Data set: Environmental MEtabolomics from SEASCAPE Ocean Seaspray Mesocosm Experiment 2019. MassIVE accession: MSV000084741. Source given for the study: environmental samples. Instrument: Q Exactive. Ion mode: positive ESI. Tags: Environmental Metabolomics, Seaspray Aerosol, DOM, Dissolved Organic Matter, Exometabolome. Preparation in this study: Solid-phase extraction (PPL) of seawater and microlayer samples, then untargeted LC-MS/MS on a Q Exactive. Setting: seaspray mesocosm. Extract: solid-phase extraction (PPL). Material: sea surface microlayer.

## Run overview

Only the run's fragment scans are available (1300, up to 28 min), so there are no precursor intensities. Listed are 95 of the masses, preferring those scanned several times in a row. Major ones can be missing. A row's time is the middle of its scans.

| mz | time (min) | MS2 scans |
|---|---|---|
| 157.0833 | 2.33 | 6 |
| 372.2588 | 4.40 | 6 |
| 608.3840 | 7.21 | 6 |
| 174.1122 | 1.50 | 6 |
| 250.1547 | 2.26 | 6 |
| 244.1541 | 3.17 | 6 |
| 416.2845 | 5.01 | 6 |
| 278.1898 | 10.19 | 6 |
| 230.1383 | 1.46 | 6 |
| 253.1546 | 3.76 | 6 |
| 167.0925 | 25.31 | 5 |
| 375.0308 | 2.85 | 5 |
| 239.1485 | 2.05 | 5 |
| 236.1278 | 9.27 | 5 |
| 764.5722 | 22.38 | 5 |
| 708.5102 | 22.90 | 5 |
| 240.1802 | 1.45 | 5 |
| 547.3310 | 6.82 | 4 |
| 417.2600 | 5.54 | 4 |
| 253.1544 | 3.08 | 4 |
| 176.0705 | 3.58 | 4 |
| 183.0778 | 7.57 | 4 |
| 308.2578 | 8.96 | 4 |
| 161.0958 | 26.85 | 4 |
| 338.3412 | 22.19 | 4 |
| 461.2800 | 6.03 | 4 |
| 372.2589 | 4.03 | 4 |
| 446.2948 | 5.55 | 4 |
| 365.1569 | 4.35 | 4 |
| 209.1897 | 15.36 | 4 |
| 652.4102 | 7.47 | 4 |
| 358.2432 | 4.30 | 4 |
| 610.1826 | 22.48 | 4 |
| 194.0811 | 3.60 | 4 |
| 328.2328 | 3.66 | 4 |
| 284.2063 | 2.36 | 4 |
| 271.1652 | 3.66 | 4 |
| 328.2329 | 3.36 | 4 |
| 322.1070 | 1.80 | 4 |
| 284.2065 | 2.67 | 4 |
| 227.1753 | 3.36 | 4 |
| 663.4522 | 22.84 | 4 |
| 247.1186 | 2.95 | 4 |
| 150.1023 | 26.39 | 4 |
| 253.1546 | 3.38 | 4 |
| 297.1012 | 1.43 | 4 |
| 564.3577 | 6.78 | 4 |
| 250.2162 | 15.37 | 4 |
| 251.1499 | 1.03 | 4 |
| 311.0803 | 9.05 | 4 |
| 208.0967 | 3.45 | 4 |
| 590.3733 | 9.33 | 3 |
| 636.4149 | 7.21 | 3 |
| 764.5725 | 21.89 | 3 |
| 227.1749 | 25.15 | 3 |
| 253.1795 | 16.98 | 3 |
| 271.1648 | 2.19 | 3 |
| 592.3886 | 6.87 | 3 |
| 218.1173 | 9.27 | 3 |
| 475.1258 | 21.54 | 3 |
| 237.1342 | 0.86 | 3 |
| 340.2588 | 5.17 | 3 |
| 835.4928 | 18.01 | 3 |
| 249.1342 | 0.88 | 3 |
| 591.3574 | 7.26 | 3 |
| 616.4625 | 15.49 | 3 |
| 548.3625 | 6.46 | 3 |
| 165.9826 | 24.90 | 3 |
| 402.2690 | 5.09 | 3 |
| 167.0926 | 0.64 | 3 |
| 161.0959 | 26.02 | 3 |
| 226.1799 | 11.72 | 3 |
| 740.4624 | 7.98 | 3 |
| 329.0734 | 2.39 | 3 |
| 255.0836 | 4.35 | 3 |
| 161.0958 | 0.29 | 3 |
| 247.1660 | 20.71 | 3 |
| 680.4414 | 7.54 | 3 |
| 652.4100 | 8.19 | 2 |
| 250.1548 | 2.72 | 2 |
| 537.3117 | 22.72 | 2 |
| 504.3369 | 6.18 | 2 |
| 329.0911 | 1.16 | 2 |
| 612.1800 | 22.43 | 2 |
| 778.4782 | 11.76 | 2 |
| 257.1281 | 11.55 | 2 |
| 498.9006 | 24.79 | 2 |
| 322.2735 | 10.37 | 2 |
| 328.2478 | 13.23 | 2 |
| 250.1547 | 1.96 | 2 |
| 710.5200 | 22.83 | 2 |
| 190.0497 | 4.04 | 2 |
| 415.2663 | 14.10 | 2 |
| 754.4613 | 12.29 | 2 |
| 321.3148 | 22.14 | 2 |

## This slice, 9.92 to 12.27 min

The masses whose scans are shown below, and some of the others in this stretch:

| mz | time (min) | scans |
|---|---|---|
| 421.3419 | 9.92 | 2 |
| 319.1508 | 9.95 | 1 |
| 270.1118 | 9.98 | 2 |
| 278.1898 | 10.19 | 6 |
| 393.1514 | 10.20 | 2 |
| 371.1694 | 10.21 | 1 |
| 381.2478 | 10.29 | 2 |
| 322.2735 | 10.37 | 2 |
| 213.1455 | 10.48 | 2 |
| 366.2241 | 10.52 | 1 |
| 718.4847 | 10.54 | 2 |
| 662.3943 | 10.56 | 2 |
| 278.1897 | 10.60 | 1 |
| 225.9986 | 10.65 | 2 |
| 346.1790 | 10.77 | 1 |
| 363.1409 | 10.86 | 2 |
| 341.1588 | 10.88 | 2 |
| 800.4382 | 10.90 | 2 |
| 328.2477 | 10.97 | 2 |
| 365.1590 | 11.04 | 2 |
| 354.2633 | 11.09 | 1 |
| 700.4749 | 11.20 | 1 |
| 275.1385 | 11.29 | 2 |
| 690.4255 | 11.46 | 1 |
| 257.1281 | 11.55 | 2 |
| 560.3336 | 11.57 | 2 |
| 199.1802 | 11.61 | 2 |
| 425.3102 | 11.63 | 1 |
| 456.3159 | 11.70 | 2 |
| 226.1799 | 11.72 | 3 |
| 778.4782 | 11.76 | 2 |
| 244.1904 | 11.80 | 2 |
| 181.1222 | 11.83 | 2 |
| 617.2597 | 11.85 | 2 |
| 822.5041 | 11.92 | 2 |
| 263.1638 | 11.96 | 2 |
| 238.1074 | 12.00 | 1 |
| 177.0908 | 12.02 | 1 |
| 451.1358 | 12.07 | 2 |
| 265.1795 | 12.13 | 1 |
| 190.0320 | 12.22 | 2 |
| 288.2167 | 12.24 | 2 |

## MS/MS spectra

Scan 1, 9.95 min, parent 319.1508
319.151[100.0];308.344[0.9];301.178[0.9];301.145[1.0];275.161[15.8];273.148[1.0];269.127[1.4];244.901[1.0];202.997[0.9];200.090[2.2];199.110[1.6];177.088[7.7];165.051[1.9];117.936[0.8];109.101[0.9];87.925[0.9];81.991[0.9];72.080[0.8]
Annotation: Ion formula probably C16H24NaO5+. Estimated probability 0.61.

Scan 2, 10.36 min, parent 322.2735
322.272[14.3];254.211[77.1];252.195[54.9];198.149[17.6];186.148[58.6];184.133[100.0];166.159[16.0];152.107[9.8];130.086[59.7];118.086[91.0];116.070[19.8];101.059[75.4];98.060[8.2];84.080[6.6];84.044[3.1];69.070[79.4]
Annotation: Assigned ions: 184.133 C10H18NO2+, 118.086 C5H12NO2+, 69.070 C5H9+. Likely formula C20H35NO2 ([M+H]+, ion C20H36NO2+). Estimated probability 0.88.

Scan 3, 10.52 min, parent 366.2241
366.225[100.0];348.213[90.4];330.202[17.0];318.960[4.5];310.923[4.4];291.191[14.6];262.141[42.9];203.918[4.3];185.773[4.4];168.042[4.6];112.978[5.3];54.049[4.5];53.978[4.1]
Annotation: Peaks explained: 348.213 C18H31NNaO4+, 291.191 C16H28NaO3+, 262.141 C13H21NNaO3+. Ion formula probably C18H33NNaO5+. Estimated probability 0.70.

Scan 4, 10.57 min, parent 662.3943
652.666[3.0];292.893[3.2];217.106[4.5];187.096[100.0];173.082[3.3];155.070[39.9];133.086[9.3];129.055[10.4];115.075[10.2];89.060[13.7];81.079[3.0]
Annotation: Peaks explained: 187.096 C9H15O4+, 155.070 C8H11O3+, 89.060 C4H9O2+. Likely formula C29H56O15 ([M+NH4]+, ion C29H60NO15+). Estimated probability 0.97.
Ranked candidates for C29H56O15 [M+NH4]+: COC(=O)CCCCC(=O)OCCOCCOCCOCCOCCOCCOCCOCCOCCOCCOCCO (in silico) (17%) | COCCOCCOCCOCCOCCOCCOCCOCCOCCOCCOCCOC(=O)CCCCC(=O)O (7%) | something else (76%)

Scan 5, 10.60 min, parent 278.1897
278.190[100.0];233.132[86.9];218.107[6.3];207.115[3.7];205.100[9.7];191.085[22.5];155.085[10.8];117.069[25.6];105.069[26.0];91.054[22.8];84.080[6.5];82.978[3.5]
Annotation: Fragment formulas: 233.132 C18H17+, 191.085 C15H11+, 155.085 C12H11+, 117.069 C9H9+, 105.069 C8H9+, 91.054 C7H7+. Ion formula C20H24N+; adduct and structure open. Estimated probability 1.00. Likely class: Dibenzocycloheptenes.

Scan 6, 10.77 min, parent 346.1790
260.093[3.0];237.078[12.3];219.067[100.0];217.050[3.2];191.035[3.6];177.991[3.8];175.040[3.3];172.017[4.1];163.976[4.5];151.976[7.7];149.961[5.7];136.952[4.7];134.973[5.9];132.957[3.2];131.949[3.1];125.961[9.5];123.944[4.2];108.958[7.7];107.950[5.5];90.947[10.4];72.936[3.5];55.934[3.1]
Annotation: Reads as iron adduct ion (FeC16H34O4+). Estimated probability 0.82.

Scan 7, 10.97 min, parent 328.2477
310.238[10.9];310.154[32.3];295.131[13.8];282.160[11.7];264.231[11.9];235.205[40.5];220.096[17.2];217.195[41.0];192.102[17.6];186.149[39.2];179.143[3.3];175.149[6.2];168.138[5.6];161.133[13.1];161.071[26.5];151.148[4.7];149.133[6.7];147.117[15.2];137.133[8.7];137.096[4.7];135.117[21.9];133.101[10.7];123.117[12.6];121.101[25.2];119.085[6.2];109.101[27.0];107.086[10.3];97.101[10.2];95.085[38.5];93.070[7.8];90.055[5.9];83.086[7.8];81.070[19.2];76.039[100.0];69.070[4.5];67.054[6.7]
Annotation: Peaks explained: 235.205 C16H27O+, 217.195 C16H25+, 186.149 C10H20NO2+, 109.101 C8H13+, 95.085 C7H11+, 76.039 C2H6NO2+. Likely formula C18H33NO4 ([M+H]+, ion C18H34NO4+). Estimated probability 0.88. Likely class: Carboxylic acids and derivatives.

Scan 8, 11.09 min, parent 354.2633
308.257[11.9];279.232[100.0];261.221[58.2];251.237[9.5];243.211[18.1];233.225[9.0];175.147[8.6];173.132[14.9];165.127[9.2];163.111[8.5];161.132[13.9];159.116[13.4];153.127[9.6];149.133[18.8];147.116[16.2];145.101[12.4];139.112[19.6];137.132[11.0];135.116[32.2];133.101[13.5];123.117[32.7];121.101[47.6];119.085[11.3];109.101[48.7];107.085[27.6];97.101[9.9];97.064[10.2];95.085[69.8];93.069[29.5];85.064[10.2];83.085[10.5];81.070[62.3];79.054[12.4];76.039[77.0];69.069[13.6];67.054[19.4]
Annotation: Ion formula C20H36NO4+; adduct and structure open. Estimated probability 1.00. Likely class: Carboxylic acids and derivatives.

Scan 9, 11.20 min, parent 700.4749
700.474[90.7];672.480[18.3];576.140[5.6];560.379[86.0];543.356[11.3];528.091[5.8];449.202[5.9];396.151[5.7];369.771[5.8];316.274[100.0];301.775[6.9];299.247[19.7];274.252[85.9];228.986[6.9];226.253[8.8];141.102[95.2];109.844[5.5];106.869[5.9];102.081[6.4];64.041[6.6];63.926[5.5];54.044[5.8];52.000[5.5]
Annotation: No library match. No formula scored well. Losses from the precursor: CO to 672.480. Small ions: 141.102 C7H13N2O+.

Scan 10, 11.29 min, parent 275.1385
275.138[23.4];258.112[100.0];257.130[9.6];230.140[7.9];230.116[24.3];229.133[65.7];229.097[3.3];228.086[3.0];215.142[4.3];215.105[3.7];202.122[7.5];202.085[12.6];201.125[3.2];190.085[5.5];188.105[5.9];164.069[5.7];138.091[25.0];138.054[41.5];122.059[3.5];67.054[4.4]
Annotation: Assigned ions: 258.112 C15H16NO3+, 229.133 C14H17N2O+, 138.091 C8H12NO+, 138.054 C7H8NO2+. Ion formula C15H19N2O3+; adduct and structure open. Estimated probability 0.98.

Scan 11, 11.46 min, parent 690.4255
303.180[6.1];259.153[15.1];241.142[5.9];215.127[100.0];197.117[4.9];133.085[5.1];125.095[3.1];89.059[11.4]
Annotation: Likely formula C31H60O15 ([M+NH4]+, ion C31H64NO15+). Estimated probability 0.97.
Ranked candidates for C31H60O15 [M+NH4]+: O=C(O)CCCCCCCC(=O)OCCOCCOCCOCCOCCOCCOCCOCCOCCOCCOCCO (in silico) (20%) | something else (80%)

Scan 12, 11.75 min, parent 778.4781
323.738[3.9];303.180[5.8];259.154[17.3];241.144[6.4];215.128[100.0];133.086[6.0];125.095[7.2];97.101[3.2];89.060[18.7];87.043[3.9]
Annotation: Assigned ions: 259.154 C13H23O5+, 215.128 C11H19O4+, 125.095 C8H13O+, 89.060 C4H9O2+. Likely formula C35H68O17 ([M+NH4]+, ion C35H72NO17+). Estimated probability 0.97.
Ranked candidates for C35H68O17 [M+NH4]+: O=C(O)CCCCCCCC(=O)OCCOCCOCCOCCOCCOCCOCCOCCOCCOCCOCCOCCOCCO (in silico) (22%) | something else (78%)

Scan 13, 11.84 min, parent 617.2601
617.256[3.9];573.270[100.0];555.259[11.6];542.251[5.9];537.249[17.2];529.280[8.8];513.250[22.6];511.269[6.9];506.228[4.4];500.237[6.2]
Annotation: Fragments: 573.270 C32H37N4O6+, 537.249 C32H33N4O4+. Likely formula C33H36N4O8 ([M+H]+, ion C33H37N4O8+). Estimated probability 0.98. Likely class: Tetrapyrroles and derivatives.

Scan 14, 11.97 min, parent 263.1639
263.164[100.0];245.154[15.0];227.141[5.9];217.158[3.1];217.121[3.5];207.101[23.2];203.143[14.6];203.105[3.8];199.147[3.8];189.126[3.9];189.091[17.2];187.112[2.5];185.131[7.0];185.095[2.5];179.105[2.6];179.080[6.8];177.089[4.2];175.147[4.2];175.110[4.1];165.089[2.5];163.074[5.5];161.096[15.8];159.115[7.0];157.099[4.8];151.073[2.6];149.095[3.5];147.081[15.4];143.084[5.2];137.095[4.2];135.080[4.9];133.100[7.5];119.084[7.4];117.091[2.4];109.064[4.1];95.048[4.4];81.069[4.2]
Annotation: Fragments: 245.154 C16H21O2+, 207.101 C12H15O3+, 203.143 C14H19O+, 189.091 C12H13O2+, 161.096 C11H13O+, 147.081 C10H11O+. Ion formula C16H23O3+; adduct and structure open. Estimated probability 1.00.

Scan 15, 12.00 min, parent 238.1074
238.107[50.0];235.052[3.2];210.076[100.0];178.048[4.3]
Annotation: Peaks explained: 210.076 C10H12NO4+, 178.048 C9H8NO3+. Ion formula probably C12H16NO4+. Estimated probability 0.51.

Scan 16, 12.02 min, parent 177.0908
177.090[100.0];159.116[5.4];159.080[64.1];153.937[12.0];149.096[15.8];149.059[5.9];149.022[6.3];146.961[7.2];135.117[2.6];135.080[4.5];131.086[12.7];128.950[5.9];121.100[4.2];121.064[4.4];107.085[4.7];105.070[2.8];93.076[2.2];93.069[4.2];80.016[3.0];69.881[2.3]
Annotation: Assigned ions: 159.080 C11H11O+, 149.096 C10H13O+, 131.086 C10H11+. Likely formula C11H12O2 ([M+H]+, ion C11H13O2+). Estimated probability 0.82.

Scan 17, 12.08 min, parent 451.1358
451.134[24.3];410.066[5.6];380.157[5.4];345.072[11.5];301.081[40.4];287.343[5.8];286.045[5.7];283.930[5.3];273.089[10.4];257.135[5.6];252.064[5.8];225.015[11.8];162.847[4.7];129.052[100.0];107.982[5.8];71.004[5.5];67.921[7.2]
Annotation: Assigned product ions: 345.072 C19H14NaO5+, 273.089 C17H14NaO2+, 225.015 C11H6NaO4+, 129.052 C4H10NaO3+. Likely formula C23H24O8 ([M+Na]+, ion C23H24NaO8+). Estimated probability 0.94.

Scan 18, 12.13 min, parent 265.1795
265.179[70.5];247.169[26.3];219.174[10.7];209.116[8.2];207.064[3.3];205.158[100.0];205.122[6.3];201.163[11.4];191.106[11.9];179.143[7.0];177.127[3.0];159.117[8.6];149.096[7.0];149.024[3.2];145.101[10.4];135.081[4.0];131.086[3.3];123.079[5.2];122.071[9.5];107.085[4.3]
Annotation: Assigned product ions: 247.169 C16H23O2+, 205.158 C14H21O+, 201.163 C15H21+, 191.106 C12H15O2+. Ion formula C16H25O3+; adduct and structure open. Estimated probability 1.00.

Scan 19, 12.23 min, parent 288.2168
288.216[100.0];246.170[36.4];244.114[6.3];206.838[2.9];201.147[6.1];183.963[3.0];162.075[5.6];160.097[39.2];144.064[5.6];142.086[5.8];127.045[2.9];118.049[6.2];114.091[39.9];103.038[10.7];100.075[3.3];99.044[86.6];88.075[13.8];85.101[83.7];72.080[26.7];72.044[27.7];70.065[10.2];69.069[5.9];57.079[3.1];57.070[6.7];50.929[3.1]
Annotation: Peaks explained: 99.044 C5H7O2+, 85.101 C6H13+. Ion formula C15H30NO4+; adduct and structure open. Estimated probability 0.97.

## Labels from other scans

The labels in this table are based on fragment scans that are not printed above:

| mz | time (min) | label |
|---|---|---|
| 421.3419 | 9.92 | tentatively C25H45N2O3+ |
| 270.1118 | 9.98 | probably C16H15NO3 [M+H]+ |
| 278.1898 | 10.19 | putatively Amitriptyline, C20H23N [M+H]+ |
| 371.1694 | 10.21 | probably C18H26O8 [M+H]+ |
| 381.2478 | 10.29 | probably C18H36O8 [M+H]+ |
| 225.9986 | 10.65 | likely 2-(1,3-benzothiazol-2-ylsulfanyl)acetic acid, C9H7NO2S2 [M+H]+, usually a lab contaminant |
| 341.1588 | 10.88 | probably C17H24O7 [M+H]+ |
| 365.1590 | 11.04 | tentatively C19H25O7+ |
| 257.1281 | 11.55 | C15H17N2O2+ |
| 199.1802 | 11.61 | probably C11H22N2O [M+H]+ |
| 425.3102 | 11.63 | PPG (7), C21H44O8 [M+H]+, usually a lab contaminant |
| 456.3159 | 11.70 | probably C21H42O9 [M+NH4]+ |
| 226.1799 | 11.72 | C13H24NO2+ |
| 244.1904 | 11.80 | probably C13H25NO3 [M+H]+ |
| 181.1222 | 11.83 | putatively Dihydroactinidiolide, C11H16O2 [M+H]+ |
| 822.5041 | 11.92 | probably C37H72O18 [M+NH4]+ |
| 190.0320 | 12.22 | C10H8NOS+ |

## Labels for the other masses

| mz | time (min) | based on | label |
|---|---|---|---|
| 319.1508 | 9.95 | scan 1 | tentatively C16H24NaO5+ |
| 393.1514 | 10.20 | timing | probably [M+Na]+ of the molecule that gives 371.1694 (C18H26O8) |
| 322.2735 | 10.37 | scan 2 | probably C20H35NO2 [M+H]+ |
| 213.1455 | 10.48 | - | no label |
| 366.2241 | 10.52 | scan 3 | tentatively C18H33NNaO5+ |
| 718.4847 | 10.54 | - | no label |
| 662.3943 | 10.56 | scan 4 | probably C29H56O15 [M+NH4]+ |
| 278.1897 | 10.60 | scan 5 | C20H24N+ |
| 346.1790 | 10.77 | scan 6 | probably an iron adduct ion |
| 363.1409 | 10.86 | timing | probably [M+Na]+ of the molecule that gives 341.1588 (C17H24O7) |
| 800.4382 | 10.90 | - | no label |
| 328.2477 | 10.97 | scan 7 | probably C18H33NO4 [M+H]+ |
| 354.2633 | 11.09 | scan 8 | C20H36NO4+ |
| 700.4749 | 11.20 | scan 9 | no label |
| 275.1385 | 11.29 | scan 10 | C15H19N2O3+ |
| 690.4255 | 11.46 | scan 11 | probably C31H60O15 [M+NH4]+ |
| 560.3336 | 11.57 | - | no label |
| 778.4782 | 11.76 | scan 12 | probably C35H68O17 [M+NH4]+ |
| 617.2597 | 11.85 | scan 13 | probably C33H36N4O8 [M+H]+ |
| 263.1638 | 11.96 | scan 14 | C16H23O3+ |
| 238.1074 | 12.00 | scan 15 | tentatively C12H16NO4+ |
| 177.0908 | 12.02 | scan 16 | probably C11H12O2 [M+H]+ |
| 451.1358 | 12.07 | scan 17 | probably C23H24O8 [M+Na]+ |
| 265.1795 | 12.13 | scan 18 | C16H25O3+ |
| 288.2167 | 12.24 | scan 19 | C15H30NO4+ |

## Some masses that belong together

- At 10.21 min, 2 masses probably come from one molecule, C18H26O8: 371.1694 [M+H]+ and 393.1514 [M+Na]+.
- At 10.88 min, 2 masses probably come from one molecule, C17H24O7: 341.1588 [M+H]+ and 363.1409 [M+Na]+.